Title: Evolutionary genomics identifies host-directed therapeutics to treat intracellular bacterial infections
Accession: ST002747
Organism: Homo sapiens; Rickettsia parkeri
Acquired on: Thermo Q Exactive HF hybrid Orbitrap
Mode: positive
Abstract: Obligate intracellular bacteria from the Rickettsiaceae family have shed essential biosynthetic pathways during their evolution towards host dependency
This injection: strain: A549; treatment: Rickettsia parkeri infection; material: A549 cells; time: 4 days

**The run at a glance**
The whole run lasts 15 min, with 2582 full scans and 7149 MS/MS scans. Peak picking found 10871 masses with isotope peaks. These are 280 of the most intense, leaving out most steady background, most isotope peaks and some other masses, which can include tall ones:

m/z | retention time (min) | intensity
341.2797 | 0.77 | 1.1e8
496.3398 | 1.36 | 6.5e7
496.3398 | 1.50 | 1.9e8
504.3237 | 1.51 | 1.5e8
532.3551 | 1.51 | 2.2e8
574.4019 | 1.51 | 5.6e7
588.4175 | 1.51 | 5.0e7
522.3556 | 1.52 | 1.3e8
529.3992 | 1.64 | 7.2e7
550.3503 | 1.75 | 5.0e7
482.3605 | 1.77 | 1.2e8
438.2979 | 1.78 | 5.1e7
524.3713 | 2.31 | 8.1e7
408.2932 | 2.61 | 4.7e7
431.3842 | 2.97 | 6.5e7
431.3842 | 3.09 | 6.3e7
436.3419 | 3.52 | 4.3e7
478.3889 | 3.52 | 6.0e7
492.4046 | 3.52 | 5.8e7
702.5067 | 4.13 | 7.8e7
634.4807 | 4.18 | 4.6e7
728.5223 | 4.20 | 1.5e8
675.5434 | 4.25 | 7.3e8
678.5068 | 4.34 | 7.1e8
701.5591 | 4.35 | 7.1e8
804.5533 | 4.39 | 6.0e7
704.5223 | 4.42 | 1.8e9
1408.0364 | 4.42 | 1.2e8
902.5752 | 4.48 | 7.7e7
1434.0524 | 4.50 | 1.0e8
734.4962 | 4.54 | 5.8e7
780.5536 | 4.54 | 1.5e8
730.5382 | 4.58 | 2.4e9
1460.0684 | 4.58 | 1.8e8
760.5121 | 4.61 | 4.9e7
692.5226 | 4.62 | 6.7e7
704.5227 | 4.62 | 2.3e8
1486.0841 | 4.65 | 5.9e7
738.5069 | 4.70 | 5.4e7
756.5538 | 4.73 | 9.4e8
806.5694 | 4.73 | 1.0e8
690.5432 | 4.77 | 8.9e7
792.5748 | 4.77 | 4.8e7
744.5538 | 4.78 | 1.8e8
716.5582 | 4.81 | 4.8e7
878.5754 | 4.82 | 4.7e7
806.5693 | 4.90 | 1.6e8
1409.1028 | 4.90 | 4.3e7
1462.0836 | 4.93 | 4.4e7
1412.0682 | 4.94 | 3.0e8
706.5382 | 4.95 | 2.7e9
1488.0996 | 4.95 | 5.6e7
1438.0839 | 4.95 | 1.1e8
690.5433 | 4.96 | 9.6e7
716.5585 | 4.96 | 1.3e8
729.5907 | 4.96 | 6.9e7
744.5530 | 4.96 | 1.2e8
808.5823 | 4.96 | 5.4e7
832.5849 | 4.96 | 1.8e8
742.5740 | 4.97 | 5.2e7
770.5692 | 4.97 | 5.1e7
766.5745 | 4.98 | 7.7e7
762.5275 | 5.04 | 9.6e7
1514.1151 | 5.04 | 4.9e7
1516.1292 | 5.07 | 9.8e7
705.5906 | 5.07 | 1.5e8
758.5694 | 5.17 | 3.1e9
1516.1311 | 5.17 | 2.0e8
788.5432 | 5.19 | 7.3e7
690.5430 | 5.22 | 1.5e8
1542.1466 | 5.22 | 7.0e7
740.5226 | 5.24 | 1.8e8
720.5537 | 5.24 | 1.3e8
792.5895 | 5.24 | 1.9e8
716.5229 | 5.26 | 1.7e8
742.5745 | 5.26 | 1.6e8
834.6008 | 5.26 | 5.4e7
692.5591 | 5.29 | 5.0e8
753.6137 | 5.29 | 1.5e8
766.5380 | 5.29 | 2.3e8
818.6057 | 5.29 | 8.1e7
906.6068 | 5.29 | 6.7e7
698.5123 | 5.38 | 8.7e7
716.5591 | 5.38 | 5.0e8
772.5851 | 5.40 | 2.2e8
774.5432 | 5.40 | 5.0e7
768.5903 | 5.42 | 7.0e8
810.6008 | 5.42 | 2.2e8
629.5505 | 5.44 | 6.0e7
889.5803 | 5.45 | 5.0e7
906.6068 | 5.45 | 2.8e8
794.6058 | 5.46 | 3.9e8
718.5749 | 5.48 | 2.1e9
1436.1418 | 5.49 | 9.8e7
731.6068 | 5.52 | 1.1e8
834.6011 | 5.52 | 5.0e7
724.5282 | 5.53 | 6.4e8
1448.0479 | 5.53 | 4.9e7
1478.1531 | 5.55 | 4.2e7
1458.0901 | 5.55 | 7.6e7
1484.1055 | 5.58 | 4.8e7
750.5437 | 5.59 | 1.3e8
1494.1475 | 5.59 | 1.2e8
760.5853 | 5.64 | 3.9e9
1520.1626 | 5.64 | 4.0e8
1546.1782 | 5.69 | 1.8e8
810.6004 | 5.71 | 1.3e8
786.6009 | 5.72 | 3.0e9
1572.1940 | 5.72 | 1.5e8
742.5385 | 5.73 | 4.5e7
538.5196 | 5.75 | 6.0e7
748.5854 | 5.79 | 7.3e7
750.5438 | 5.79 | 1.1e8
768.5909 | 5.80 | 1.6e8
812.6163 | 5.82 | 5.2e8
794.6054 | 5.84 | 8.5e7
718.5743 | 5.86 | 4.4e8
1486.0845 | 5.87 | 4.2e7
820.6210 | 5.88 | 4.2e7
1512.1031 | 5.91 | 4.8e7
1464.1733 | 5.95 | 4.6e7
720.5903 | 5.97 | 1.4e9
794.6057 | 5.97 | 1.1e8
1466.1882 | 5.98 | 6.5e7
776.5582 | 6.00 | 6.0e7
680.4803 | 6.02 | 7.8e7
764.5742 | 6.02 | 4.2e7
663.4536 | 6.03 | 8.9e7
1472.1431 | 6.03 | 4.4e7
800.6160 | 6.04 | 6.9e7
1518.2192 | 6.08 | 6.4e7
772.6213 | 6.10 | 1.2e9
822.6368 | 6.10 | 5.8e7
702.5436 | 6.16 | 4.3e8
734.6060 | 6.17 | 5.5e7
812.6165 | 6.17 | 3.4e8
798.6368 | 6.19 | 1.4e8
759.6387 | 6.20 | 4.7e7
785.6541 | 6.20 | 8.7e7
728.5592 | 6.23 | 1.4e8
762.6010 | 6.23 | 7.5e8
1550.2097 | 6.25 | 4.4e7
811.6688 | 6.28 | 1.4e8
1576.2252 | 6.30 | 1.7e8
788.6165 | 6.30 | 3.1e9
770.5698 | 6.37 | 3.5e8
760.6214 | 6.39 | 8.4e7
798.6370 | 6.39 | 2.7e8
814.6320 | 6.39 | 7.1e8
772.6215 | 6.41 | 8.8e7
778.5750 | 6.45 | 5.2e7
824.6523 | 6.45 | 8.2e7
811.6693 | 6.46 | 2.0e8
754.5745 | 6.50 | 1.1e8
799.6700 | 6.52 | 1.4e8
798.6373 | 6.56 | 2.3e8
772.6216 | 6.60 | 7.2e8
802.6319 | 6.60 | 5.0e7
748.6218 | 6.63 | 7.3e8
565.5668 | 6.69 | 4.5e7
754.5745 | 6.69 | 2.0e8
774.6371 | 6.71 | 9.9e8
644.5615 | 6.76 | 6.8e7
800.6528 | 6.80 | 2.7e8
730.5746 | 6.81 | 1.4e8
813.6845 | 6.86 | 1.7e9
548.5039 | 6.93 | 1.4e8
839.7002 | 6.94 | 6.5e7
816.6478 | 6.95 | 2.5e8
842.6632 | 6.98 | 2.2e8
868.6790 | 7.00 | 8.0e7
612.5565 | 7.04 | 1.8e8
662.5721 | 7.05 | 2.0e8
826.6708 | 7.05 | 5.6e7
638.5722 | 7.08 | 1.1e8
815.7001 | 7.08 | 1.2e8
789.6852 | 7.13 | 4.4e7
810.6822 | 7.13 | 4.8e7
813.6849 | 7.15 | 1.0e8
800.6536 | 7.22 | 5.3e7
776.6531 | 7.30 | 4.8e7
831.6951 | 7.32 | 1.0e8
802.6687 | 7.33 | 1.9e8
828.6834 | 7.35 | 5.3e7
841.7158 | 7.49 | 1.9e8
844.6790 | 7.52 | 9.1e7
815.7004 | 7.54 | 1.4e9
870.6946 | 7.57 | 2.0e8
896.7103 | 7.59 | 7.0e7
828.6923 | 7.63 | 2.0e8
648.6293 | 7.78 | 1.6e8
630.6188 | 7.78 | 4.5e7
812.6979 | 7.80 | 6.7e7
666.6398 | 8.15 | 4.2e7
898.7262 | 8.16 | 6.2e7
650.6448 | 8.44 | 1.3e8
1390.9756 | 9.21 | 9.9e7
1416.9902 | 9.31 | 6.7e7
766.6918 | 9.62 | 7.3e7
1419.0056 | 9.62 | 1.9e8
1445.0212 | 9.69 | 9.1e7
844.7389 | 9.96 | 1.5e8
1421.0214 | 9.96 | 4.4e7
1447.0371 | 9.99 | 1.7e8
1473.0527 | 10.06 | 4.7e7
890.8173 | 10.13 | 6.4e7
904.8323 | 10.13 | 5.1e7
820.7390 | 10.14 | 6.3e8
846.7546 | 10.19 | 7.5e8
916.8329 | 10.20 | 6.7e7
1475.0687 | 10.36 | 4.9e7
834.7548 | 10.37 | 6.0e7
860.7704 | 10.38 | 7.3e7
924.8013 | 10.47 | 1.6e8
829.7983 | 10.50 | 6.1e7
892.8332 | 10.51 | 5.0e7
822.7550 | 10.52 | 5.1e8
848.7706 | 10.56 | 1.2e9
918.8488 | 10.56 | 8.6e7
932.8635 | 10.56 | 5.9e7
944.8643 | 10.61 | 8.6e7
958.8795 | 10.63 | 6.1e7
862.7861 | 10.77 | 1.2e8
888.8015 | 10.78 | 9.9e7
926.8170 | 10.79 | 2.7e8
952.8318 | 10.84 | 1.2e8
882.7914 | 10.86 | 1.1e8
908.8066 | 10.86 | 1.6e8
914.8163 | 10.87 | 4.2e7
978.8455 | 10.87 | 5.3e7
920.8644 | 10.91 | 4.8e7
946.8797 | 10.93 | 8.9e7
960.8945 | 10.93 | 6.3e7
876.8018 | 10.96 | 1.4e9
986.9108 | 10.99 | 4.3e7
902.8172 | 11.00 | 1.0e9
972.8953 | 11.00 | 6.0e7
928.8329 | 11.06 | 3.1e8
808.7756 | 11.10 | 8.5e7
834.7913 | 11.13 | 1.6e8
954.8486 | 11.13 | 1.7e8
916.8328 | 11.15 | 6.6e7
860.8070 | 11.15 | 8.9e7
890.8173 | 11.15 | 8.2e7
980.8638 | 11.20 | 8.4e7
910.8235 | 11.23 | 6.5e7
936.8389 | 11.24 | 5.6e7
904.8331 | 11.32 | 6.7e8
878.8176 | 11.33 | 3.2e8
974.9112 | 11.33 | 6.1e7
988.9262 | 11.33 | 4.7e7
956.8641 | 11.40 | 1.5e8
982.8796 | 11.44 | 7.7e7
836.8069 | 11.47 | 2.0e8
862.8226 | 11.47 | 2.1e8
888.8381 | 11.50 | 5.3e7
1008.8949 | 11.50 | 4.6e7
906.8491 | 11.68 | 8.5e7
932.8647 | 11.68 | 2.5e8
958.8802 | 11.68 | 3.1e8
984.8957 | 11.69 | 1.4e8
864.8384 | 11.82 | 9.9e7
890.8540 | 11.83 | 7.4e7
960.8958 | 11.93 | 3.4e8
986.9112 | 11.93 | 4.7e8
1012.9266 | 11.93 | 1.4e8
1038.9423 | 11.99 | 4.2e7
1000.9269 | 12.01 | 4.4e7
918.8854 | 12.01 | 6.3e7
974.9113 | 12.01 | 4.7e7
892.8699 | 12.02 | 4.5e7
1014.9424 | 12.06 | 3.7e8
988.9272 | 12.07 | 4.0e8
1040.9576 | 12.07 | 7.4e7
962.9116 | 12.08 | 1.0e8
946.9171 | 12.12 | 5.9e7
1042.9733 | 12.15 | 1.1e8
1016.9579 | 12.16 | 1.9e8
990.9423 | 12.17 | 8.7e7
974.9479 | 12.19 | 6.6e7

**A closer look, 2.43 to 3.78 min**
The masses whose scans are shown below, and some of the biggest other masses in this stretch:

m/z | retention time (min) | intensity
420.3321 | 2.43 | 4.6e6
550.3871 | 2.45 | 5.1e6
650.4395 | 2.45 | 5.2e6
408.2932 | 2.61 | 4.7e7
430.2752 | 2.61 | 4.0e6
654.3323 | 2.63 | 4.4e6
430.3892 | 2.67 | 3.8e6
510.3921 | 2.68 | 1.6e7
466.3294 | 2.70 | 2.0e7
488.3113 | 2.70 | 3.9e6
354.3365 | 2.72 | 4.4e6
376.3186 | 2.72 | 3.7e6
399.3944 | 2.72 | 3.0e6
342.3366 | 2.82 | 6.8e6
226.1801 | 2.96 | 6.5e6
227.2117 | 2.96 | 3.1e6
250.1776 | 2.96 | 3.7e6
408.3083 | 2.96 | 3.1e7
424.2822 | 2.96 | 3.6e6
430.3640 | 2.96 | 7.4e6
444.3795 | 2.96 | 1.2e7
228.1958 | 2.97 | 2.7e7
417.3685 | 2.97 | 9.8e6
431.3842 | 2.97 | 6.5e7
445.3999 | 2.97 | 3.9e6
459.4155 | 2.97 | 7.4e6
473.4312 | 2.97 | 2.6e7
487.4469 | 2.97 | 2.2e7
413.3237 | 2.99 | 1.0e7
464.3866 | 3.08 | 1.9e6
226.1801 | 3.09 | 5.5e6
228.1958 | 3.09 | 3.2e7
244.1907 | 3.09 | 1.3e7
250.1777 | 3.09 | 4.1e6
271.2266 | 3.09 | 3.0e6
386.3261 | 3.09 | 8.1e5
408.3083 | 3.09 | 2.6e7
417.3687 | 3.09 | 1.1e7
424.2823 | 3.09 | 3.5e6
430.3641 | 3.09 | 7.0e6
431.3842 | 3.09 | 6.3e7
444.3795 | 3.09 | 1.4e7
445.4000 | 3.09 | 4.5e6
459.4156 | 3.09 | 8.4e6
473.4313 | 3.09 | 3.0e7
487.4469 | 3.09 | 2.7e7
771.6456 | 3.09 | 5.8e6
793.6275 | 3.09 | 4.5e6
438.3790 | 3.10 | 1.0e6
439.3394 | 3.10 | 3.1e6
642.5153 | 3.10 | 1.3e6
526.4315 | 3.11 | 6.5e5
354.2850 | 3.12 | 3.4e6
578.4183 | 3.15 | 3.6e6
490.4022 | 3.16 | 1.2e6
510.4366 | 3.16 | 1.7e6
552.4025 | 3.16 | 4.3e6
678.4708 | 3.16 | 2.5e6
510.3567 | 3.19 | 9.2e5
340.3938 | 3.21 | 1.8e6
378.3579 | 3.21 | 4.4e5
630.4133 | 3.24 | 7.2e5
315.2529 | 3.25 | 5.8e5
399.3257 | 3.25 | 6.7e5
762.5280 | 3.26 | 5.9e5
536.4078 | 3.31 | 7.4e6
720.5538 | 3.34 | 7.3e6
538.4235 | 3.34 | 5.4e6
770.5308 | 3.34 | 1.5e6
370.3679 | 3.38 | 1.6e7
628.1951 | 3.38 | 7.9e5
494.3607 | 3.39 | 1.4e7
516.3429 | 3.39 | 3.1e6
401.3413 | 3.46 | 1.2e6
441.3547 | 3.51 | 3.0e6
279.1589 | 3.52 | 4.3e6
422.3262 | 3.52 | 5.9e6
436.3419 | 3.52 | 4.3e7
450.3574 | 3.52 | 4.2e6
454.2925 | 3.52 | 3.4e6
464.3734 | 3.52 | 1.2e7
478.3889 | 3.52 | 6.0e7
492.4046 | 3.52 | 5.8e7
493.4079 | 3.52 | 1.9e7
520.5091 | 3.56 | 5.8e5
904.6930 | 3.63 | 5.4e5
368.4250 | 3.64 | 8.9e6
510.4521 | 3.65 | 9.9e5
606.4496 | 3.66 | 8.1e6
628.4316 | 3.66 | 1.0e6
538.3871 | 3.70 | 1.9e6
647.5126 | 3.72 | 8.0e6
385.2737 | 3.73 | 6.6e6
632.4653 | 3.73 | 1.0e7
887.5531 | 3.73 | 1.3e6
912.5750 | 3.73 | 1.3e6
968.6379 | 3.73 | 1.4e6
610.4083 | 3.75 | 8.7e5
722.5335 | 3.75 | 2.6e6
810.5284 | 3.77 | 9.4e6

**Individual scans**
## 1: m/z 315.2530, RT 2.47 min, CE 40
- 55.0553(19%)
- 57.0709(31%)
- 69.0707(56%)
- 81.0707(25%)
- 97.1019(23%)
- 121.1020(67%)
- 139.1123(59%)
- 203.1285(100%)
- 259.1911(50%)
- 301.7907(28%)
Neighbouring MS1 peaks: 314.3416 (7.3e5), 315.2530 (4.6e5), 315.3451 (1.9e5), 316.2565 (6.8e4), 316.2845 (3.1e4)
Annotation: [M+H]+ of Dibutyl sebacate (C18H34O4); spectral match. CCCCOC(=O)CCCCCCCCC(=O)OCCCC. Belongs to Lipids and lipid-like molecules > Fatty Acyls.
Assigned peaks: 55.0553 C4H7+; 57.0709 C4H9+ from *CCCC; 69.0707 C5H9+; 81.0707 C6H9+; 97.1019 C7H13+; 121.1020 C9H13+; 139.1123 C9H15O+; 203.1285 C10H19O4+; 259.1911 C14H27O4+ from *OC(=O)CCCCCCCCC(=O)OCCCC

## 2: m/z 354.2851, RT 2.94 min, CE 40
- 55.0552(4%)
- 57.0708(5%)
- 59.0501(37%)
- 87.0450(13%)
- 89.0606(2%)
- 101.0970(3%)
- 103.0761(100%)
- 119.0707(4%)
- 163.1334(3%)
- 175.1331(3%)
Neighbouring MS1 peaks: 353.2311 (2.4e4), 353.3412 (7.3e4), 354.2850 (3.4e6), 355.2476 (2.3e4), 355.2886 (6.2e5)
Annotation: Likely formula C17H36O6 ([M+NH4]+, ion C17H40NO6+). Class: Organooxygen compounds.
Structure candidates for C17H36O6 [M+NH4]+, most likely first: CCCCOCCOCCOCOCCOCCOCCCC, p=0.38; something else, p=0.62
Assigned peaks: 57.0708 C4H9+; 59.0501 C3H7O+; 87.0450 C4H7O2+; 103.0761 C5H11O2+; 119.0707 C5H11O3+

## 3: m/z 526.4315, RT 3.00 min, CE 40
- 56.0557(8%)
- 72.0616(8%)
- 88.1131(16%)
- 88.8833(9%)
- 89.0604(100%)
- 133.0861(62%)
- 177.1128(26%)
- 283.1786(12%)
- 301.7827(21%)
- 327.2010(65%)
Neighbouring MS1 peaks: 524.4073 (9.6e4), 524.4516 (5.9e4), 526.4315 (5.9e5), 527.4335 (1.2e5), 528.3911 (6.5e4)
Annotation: Likely formula C27H56O8 ([M+NH4]+, ion C27H60NO8+). Class: Organooxygen compounds.
Structure candidates for C27H56O8 [M+NH4]+, most likely first: CCCCCCCCCCCCCOCCOCCOCCOCCOCCOCCOCCO, p=0.19; CCCCCCCCCCCC(C)OCCOCCOCCOCCOCCOCCOCCO (in silico), p=0.10; something else, p=0.71

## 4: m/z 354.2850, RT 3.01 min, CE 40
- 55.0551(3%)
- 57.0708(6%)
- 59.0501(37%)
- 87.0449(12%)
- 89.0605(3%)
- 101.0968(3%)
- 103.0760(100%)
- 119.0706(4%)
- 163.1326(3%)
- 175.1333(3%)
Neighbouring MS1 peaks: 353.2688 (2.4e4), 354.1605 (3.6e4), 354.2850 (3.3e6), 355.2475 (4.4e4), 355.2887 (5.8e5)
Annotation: Likely formula C17H36O6 ([M+NH4]+, ion C17H40NO6+). Class: Organooxygen compounds.
Structure candidates for C17H36O6 [M+NH4]+, most likely first: CCCCOCCOCCOCOCCOCCOCCCC, p=0.38; something else, p=0.62
Assigned peaks: 57.0708 C4H9+; 59.0501 C3H7O+; 87.0449 C4H7O2+; 103.0760 C5H11O2+

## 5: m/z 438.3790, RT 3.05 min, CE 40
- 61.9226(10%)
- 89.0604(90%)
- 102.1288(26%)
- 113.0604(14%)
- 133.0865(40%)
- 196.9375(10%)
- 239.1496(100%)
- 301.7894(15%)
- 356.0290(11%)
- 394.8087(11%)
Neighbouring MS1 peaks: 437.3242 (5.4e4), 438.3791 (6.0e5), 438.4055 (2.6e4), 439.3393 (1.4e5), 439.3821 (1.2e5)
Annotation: The ion is C23H52NO6+. Class: Organooxygen compounds.
Assigned peaks: 113.0604 C6H9O2+; 239.1496 C10H23O6+

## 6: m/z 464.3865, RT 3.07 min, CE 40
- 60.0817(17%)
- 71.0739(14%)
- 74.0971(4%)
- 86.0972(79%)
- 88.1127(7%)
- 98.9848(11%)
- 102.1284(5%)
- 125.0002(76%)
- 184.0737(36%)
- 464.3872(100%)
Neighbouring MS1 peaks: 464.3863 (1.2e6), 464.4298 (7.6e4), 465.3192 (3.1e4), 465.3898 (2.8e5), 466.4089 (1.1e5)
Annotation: The ion is C25H55NO4P+.
Assigned peaks: 60.0817 C3H10N+; 74.0971 C4H12N+; 86.0972 C5H12N+; 88.1127 C5H14N+; 98.9848 H4O4P+; 102.1284 C6H16N+; 125.0002 C2H6O4P+; 184.0737 C5H15NO4P+; 464.3872 C25H55NO4P+ precursor

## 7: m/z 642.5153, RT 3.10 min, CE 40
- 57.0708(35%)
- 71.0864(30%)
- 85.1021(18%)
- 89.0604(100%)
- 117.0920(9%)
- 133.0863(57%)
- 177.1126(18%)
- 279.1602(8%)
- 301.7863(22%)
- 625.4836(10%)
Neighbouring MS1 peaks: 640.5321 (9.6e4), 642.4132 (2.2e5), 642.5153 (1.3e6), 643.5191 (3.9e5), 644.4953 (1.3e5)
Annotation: Likely formula C33H68O10 ([M+NH4]+, ion C33H72NO10+). Class: Organooxygen compounds.
Assigned peaks: 57.0708 C4H9+; 71.0864 C5H11+; 85.1021 C6H13+; 89.0604 C4H9O2+; 117.0920 C6H13O2+; 133.0863 C6H13O3+; 177.1126 C8H17O4+; 279.1602 C16H23O4+

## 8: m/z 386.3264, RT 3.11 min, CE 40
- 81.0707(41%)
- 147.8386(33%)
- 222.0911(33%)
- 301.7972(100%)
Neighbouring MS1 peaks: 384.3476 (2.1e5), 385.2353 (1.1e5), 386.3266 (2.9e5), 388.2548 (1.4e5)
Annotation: Ion formula probably C22H44NO4+. This scan alone may not settle the call. Some main peaks are unassigned, so the spectrum may be mixed.

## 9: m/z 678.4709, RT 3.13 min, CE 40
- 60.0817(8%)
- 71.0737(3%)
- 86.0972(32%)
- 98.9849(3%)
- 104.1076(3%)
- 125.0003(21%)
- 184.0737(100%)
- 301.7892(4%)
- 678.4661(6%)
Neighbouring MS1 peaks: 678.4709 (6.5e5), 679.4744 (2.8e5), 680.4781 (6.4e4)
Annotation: The ion is C35H69NO9P+. Class: Glycerophospholipids.
Assigned peaks: 60.0817 C3H10N+; 86.0972 C5H12N+; 125.0003 C2H6O4P+; 184.0737 C5H15NO4P+

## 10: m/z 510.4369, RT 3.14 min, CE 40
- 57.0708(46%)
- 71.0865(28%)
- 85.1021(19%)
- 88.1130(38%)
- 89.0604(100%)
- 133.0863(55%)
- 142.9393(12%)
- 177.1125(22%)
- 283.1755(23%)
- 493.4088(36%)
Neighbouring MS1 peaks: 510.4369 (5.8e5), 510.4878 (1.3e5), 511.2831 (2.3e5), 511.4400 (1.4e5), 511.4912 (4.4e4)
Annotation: The ion is C27H60NO7+. Class: Organooxygen compounds.
Assigned peaks: 57.0708 C4H9+; 71.0865 C5H11+; 85.1021 C6H13+

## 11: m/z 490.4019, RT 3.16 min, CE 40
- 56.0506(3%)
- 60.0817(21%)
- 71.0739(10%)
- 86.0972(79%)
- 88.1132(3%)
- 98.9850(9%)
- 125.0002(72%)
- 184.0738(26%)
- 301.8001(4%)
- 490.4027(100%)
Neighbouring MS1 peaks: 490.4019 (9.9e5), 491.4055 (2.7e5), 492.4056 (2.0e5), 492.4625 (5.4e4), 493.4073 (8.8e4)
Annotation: The ion is C27H57NO4P+. Class: Organonitrogen compounds.
Structure candidates for C27H56NO4P [M+H]+, most likely first: [(Z)-docos-13-enyl] 2-(trimethylazaniumyl)ethyl phosphate, CCCCCCCCC=CCCCCCCCCCCCCOP(=O)([O-])OCC[N+](C)(C)C, p=0.16; something else, p=0.84
Assigned peaks: 56.0506 C3H6N+; 60.0817 C3H10N+; 86.0972 C5H12N+; 88.1132 C5H14N+; 98.9850 H4O4P+; 125.0002 C2H6O4P+; 184.0738 C5H15NO4P+; 490.4027 C27H57NO4P+ precursor

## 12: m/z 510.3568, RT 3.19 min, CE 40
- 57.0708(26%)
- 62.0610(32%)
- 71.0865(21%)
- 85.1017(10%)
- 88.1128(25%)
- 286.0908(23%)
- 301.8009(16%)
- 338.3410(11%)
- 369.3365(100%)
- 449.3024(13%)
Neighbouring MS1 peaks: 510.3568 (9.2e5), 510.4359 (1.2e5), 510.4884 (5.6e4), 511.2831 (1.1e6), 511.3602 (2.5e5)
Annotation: [M+H]+ of LPE 20:0, C25H52NO7P (rule-based lipid annotation).
Assigned peaks: 57.0708 C4H9+; 62.0610 C2H8NO+; 71.0865 C5H11+; 85.1017 C6H13+; 88.1128 C5H14N+

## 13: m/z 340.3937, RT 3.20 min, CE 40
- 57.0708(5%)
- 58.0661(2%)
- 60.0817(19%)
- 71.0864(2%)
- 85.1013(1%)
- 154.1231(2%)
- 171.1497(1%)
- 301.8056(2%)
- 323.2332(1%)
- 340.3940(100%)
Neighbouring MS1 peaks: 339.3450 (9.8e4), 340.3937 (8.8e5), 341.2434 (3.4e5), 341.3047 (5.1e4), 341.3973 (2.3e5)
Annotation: The ion is C23H50N+. Class: Organonitrogen compounds.
Assigned peaks: 57.0708 C4H9+; 58.0661 C3H8N+; 60.0817 C3H10N+; 71.0864 C5H11+; 85.1013 C6H13+; 340.3940 C23H50N+ precursor

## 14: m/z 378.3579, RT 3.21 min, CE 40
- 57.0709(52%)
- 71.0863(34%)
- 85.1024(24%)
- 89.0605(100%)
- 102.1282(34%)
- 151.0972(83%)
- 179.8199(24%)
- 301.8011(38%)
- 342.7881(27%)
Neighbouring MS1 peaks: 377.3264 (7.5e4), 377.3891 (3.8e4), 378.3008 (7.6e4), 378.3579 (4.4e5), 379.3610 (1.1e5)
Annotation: The ion is C21H48NO4+. Class: Organooxygen compounds.
Assigned peaks: 57.0709 C4H9+; 71.0863 C5H11+; 85.1024 C6H13+; 151.0972 C6H15O4+

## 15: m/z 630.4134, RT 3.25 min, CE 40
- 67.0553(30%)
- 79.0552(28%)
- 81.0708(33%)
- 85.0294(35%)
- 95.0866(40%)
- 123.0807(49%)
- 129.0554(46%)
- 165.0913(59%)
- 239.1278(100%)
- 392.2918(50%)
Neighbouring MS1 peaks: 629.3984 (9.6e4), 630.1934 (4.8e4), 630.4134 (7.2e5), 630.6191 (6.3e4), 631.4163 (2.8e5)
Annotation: Low-mass fragments fit 129.0554 C6H9O3+, 95.0866 C7H11+, 85.0294 C4H5O2+, 81.0708 C6H9+, 79.0552 C6H7+. No confident formula. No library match.

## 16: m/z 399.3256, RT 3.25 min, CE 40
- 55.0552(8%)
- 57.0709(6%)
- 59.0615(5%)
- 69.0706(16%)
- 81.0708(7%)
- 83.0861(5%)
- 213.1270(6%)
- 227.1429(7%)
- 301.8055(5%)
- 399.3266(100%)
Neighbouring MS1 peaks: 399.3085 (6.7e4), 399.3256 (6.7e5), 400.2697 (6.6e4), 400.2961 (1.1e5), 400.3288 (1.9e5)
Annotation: The ion is C27H43O2+.
Structure candidates for C27H42O2 [M+H]+, most likely first: CC(C)CCCC(C)C1CC=C2C3=C(CCC21C)C1(C)CCC(O)CC1CC3=O, p=0.13; Cholest-4-ene-3,6-dione, (8x,9x,14x)-, CC(C)CCCC(C)C1CCC2C3CC(=O)C4=CC(=O)CCC4(C)C3CCC12C, p=0.04; something else, p=0.83
Assigned peaks: 55.0552 C4H7+; 57.0709 C4H9+; 69.0706 C5H9+; 81.0708 C6H9+; 83.0861 C6H11+; 399.3266 C27H43O2+ precursor

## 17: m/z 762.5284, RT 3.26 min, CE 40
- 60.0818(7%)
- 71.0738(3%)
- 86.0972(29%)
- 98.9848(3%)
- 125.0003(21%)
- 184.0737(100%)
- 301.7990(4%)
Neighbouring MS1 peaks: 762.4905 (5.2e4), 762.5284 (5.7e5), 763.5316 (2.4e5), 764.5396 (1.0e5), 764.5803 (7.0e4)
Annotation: Probably PS 34:1, C40H76NO10P, as [M+H]+.
Assigned peaks: 60.0818 C3H10N+; 86.0972 C5H12N+; 125.0003 C2H6O4P+; 184.0737 C5H15NO4P+

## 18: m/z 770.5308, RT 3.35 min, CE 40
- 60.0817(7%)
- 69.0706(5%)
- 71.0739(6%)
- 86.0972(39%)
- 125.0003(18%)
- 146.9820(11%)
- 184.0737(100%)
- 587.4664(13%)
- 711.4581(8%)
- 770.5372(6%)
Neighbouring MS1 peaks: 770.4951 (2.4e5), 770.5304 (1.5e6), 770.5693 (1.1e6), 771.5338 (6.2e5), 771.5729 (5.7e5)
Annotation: The ion is C40H78NNaO9P+. Class: Glycerophospholipids. This ion alone may not settle the call.
Assigned peaks: 60.0817 C3H10N+; 69.0706 C5H9+; 86.0972 C5H12N+; 146.9820 C2H5NaO4P+; 770.5372 C40H78NNaO9P+ precursor

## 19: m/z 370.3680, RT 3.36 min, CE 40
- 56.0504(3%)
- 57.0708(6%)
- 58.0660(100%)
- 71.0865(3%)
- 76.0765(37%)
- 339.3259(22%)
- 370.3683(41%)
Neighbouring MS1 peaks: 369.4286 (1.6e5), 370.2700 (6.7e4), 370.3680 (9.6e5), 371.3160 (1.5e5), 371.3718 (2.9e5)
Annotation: Likely formula C23H47NO2 ([M+H]+, ion C23H48NO2+). Class: Fatty Acyls.
Structure candidates for C23H47NO2 [M+H]+, most likely first: CCCCCCCCCCCCCCCCCCCC(=O)N(C)CCO (in silico), p=0.06; N-(2-hydroxypropyl)icosanamide, CCCCCCCCCCCCCCCCCCCC(=O)NCC(C)O, p=0.04; N-(2-hydroxyethyl)-N,3,7,11,15-pentamethylhexadecanamide, CC(C)CCCC(C)CCCC(C)CCCC(C)CC(=O)N(C)CCO, p=0.03; something else, p=0.87
Assigned peaks: 57.0708 C4H9+; 58.0660 C3H8N+; 76.0765 C3H10NO+; 370.3683 C23H48NO2+ precursor

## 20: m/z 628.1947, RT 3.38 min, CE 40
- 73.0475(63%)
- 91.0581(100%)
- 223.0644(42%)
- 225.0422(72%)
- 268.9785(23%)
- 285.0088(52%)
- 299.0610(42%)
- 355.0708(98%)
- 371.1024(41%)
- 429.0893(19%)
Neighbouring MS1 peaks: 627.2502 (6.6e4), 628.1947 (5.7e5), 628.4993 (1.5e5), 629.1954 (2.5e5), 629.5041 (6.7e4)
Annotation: Likely siloxane background ion.

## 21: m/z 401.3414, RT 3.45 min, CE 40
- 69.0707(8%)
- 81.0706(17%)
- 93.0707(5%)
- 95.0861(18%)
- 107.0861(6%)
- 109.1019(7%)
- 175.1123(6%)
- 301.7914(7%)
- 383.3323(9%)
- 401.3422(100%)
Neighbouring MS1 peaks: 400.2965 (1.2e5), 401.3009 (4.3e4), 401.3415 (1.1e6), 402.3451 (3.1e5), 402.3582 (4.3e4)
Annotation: The ion is C27H45O2+. Class: Steroids and steroid derivatives.
Assigned peaks: 69.0707 C5H9+; 81.0706 C6H9+; 93.0707 C7H9+; 95.0861 C7H11+; 107.0861 C8H11+; 109.1019 C8H13+; 175.1123 C12H15O+; 383.3323 C27H43O+ (loss of H2O); 401.3422 C27H45O2+ precursor

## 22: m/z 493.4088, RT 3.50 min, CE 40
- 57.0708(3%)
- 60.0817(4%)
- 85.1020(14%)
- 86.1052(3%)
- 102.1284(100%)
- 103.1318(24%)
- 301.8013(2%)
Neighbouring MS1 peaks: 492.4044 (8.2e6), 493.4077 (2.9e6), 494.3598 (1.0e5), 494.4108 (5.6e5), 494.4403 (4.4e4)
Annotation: Ion formula probably C30H54NO4+. The selected precursor is its M+1 isotope peak.

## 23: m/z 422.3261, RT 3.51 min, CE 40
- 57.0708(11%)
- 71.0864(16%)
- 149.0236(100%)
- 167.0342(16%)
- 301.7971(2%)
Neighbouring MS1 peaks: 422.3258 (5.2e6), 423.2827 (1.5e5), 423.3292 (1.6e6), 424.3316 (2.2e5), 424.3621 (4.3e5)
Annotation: Likely formula C25H40O4 ([M+NH4]+, ion C25H44NO4+). Class: Benzene and substituted derivatives.
Assigned peaks: 57.0708 C4H9+; 71.0864 C5H11+; 149.0236 C8H5O3+; 167.0342 C8H7O4+

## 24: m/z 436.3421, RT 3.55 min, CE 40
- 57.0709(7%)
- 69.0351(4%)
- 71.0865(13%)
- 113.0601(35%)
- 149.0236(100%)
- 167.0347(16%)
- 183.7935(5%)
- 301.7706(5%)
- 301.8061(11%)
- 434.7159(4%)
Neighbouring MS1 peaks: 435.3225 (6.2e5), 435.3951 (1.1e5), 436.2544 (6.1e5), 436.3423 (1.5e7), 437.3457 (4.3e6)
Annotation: The ion is C26H46NO4+. Class: Benzene and substituted derivatives.
Assigned peaks: 57.0709 C4H9+; 71.0865 C5H11+; 113.0601 C6H9O2+; 149.0236 C8H5O3+; 167.0347 C8H7O4+

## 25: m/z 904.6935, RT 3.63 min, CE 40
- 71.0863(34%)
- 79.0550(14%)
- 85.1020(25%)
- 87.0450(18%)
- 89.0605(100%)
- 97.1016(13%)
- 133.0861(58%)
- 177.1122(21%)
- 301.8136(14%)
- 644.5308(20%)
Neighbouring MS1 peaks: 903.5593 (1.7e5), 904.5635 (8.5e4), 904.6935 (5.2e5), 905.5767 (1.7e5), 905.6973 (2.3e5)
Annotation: Likely formula C46H94O15 ([M+NH4]+, ion C46H98NO15+). Class: Organooxygen compounds.
Structure candidates for C46H94O15 [M+NH4]+, most likely first: CCCCCCCCCCCCCCCCCCOCCOCCOCCOCCOCCOCCOCCOCCOCCOCCOCCOCCOCCOCCO, p=0.49; something else, p=0.51
Assigned peaks: 71.0863 C5H11+; 79.0550 C6H7+; 85.1020 C6H13+; 87.0450 C4H7O2+; 89.0605 C4H9O2+; 97.1016 C7H13+; 133.0861 C6H13O3+

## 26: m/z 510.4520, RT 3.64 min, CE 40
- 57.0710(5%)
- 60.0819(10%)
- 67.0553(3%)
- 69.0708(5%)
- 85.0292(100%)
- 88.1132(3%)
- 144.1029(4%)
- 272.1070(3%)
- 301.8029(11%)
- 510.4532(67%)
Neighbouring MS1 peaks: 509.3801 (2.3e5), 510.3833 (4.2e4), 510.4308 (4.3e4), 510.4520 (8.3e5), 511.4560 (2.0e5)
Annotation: The ion is C31H60NO4+. Class: Fatty Acyls.
Assigned peaks: 57.0710 C4H9+; 60.0819 C3H10N+; 69.0708 C5H9+; 85.0292 C4H5O2+; 144.1029 C7H14NO2+; 510.4532 C31H60NO4+ precursor

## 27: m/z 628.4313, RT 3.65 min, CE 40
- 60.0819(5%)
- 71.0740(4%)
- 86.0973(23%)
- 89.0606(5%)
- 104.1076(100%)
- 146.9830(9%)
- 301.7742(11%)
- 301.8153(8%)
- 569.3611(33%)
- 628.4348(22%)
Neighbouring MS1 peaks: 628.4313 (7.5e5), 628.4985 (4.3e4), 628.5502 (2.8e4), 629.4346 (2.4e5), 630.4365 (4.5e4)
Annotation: Lipid LPC 24:1 (C32H64NO7P, [M+Na]+); chains and positions are not fixed.
Assigned peaks: 60.0819 C3H10N+; 86.0973 C5H12N+; 104.1076 C5H14NO+; 146.9830 C2H5NaO4P+; 569.3611 C29H55NaO7P+ (loss of C3H9N); 628.4348 C32H64NNaO7P+ precursor

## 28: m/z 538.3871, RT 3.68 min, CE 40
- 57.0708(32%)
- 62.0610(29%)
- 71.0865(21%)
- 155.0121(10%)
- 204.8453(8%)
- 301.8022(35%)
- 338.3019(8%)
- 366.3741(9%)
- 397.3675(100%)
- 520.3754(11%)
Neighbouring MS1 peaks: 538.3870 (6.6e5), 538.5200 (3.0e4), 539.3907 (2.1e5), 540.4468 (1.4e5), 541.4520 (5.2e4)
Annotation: The ion is C27H57NO7P+. This scan alone may not settle the call.

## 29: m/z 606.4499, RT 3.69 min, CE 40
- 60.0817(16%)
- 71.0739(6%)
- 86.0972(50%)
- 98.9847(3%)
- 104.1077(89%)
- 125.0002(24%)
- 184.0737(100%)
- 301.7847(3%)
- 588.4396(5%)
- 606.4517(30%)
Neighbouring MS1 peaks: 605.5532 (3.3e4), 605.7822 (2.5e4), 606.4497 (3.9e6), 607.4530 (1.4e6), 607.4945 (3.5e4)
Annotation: Elutes with scan 27, and together they fit one molecule, C32H64NO7P, as [M+Na]+ there and [M+H]+ here. LPC 24:1, C32H64NO7P, [M+H]+; lysophosphatidylcholine by its class-specific fragments.
Assigned peaks: 60.0817 C3H10N+; 86.0972 C5H12N+; 104.1077 C5H14NO+; 125.0002 C2H6O4P+; 184.0737 C5H15NO4P+; 606.4517 C32H65NO7P+ precursor

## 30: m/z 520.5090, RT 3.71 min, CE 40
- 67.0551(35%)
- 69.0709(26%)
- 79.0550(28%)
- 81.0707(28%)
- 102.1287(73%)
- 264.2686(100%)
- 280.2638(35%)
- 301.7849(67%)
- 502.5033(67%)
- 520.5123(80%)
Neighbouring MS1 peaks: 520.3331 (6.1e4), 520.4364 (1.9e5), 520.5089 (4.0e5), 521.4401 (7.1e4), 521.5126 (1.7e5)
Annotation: The ion is C34H66NO2+.
Assigned peaks: 67.0551 C5H7+; 69.0709 C5H9+; 79.0550 C6H7+; 81.0707 C6H9+; 102.1287 C6H16N+; 520.5123 C34H66NO2+ precursor

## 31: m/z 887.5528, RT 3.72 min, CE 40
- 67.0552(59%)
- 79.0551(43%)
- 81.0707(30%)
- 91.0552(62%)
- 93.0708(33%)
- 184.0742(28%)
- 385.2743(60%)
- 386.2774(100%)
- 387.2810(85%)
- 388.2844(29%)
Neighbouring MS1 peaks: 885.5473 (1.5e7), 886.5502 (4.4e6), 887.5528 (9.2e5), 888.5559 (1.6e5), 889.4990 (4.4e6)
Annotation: Low-mass fragments fit 93.0708 C7H9+, 91.0552 C7H7+, 81.0707 C6H9+, 79.0551 C6H7+. Often a marker: 91.0552 (benzyl or tropylium); isomers are possible. No confident formula. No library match.

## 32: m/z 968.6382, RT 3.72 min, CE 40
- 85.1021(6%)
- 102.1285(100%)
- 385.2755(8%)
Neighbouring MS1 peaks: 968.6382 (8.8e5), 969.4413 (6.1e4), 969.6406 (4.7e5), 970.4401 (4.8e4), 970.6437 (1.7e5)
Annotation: Low-mass fragments fit 102.1285 C6H16N+, 85.1021 C6H13+. No confident formula. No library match.

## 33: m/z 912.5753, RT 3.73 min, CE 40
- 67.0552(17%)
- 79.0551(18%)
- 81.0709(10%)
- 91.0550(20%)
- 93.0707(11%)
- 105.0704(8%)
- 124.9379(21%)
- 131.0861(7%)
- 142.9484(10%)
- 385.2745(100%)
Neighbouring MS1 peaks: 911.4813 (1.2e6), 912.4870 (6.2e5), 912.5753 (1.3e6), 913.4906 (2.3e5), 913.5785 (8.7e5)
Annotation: Low-mass fragments fit 131.0861 C10H11+, 105.0704 C8H9+, 93.0707 C7H9+, 91.0550 C7H7+, 81.0709 C6H9+, 79.0551 C6H7+, 67.0552 C5H7+. Often a marker: 91.0550 (benzyl or tropylium); isomers are possible. No confident formula. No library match.

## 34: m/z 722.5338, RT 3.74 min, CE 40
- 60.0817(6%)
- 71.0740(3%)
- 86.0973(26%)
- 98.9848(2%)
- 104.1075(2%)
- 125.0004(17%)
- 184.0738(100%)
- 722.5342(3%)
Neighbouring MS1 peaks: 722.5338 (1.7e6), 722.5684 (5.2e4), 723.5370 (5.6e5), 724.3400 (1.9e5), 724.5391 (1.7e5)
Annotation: A weak lead: PC 30:0;O, C38H76NO9P, [M+H]+.
Assigned peaks: 60.0817 C3H10N+; 86.0973 C5H12N+; 125.0004 C2H6O4P+; 184.0738 C5H15NO4P+; 722.5342 C38H77NO9P+ precursor

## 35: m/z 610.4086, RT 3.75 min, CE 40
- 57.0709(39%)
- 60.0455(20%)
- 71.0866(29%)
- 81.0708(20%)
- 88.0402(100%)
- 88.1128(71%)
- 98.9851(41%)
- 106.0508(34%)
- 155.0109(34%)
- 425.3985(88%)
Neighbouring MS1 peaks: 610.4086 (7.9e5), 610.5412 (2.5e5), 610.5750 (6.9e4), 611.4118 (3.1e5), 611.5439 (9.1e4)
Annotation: A weak lead: LPS 24:0, C30H60NO9P, [M+H]+.
Assigned peaks: 57.0709 C4H9+; 60.0455 C2H6NO+; 71.0866 C5H11+; 81.0708 C6H9+; 88.0402 C3H6NO2+; 88.1128 C5H14N+; 98.9851 H4O4P+; 106.0508 C3H8NO3+; 155.0109 C3H8O5P+

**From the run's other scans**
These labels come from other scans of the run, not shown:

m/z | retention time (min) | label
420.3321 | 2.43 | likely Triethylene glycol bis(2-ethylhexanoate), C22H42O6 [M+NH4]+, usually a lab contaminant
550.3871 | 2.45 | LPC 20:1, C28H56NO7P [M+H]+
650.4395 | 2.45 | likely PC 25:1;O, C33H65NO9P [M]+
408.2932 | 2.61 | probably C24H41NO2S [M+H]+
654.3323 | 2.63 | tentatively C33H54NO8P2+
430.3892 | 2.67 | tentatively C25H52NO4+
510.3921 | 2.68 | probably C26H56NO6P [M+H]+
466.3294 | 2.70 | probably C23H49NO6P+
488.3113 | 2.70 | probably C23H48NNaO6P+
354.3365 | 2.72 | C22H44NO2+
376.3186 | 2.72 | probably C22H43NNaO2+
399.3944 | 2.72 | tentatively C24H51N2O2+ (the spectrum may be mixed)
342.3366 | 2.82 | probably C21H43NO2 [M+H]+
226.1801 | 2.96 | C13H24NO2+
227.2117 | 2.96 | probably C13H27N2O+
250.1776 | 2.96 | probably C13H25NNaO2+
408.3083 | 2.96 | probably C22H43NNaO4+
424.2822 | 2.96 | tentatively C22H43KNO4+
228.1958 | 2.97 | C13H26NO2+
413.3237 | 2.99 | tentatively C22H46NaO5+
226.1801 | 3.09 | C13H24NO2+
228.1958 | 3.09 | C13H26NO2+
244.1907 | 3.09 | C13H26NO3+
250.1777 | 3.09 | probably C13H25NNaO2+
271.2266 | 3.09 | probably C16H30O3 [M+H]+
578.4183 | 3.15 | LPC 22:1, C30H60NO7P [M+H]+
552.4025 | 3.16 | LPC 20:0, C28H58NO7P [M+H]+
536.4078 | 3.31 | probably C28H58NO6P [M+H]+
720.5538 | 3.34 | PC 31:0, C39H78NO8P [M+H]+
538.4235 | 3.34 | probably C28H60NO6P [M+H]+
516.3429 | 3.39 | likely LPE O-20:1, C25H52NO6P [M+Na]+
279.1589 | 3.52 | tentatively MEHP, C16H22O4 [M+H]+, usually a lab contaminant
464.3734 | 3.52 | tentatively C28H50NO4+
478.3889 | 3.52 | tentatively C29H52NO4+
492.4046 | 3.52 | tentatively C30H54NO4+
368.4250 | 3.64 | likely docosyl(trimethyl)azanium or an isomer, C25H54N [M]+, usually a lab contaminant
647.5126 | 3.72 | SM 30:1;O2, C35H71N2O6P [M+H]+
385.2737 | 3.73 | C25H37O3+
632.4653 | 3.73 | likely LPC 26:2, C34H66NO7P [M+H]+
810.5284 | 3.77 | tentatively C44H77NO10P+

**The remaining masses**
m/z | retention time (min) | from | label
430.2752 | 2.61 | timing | probably [M+Na]+ of the molecule that gives 408.2932 (C24H41NO2S)
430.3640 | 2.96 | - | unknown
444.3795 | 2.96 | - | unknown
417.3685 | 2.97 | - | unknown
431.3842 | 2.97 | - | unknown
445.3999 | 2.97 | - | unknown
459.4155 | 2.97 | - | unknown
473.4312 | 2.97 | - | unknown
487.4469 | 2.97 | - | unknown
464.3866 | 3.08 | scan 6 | C25H55NO4P+
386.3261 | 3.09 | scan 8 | tentatively C22H44NO4+ (the spectrum may be mixed), which with 408.3083 and 424.2823 fits [M+H]+ of C22H43NO4
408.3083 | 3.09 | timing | probably [M+Na]+ of the molecule that gives 386.3261 (tentatively C22H43NO4)
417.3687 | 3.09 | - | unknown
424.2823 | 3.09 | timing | probably [M+K]+ of the molecule that gives 386.3261 (tentatively C22H43NO4)
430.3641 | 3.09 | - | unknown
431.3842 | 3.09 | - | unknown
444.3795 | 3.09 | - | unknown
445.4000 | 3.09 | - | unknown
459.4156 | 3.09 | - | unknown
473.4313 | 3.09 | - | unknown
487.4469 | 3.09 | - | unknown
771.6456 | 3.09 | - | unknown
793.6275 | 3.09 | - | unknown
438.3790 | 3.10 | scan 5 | C23H52NO6+
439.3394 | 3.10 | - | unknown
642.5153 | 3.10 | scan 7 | probably C33H68O10 [M+NH4]+
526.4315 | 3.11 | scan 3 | probably C27H56O8 [M+NH4]+
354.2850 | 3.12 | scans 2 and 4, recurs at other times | probably C17H36O6 [M+NH4]+ (perhaps background, or a peak's tail)
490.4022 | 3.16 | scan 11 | C27H57NO4P+
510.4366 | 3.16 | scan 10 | C27H60NO7+
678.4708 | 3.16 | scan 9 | C35H69NO9P+
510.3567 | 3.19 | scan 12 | LPE 20:0, C25H52NO7P [M+H]+
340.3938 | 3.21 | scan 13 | C23H50N+
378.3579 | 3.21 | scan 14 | C21H48NO4+
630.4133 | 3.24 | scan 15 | unknown
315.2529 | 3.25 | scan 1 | putatively Dibutyl sebacate, C18H34O4 [M+H]+, usually a lab contaminant
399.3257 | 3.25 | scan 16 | C27H43O2+
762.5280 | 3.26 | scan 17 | likely PS 34:1, C40H76NO10P [M+H]+
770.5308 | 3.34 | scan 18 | probably C40H78NNaO9P+
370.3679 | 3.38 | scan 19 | probably C23H47NO2 [M+H]+
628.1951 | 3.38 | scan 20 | probably a siloxane background ion
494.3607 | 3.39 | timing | probably [M+H]+ of the molecule that gives 516.3429 (likely LPE O-20:1)
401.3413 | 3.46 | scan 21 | C27H45O2+
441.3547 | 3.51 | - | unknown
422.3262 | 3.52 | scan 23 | probably C25H40O4 [M+NH4]+
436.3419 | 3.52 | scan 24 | C26H46NO4+
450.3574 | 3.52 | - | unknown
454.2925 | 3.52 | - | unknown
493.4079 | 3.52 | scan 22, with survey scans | probably an isotope peak of 492.4046
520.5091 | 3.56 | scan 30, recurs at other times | C34H66NO2+ (perhaps background, or a peak's tail)
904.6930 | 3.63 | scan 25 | probably C46H94O15 [M+NH4]+
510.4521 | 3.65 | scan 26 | C31H60NO4+
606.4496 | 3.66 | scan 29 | LPC 24:1, C32H64NO7P [M+H]+
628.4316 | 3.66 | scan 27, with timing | probably [M+Na]+ of the molecule that gives 606.4496 (LPC 24:1)
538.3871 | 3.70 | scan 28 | probably C27H57NO7P+
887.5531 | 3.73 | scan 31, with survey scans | probably an isotope peak of 884.5442
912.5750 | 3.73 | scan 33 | unknown
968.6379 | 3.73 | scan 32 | unknown
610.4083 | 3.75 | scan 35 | tentatively LPS 24:0, C30H60NO9P [M+H]+
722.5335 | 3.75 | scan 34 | tentatively PC 30:0;O, C38H76NO9P [M+H]+

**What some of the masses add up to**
- At 2.61 min, 2 masses probably come from one molecule, C24H41NO2S: 408.2932 [M+H]+ and 430.2752 [M+Na]+.
- At 3.09 min, 3 masses probably come from one molecule, C22H43NO4: 386.3261 [M+H]+, 408.3083 [M+Na]+ and 424.2823 [M+K]+.
- At 3.39 min, 2 masses probably come from one molecule, likely LPE O-20:1 (C25H52NO6P): 516.3429 [M+Na]+ and 494.3607 [M+H]+.
- At 3.66 min, 2 masses probably come from one molecule, LPC 24:1 (C32H64NO7P): 606.4496 [M+H]+ and 628.4316 [M+Na]+.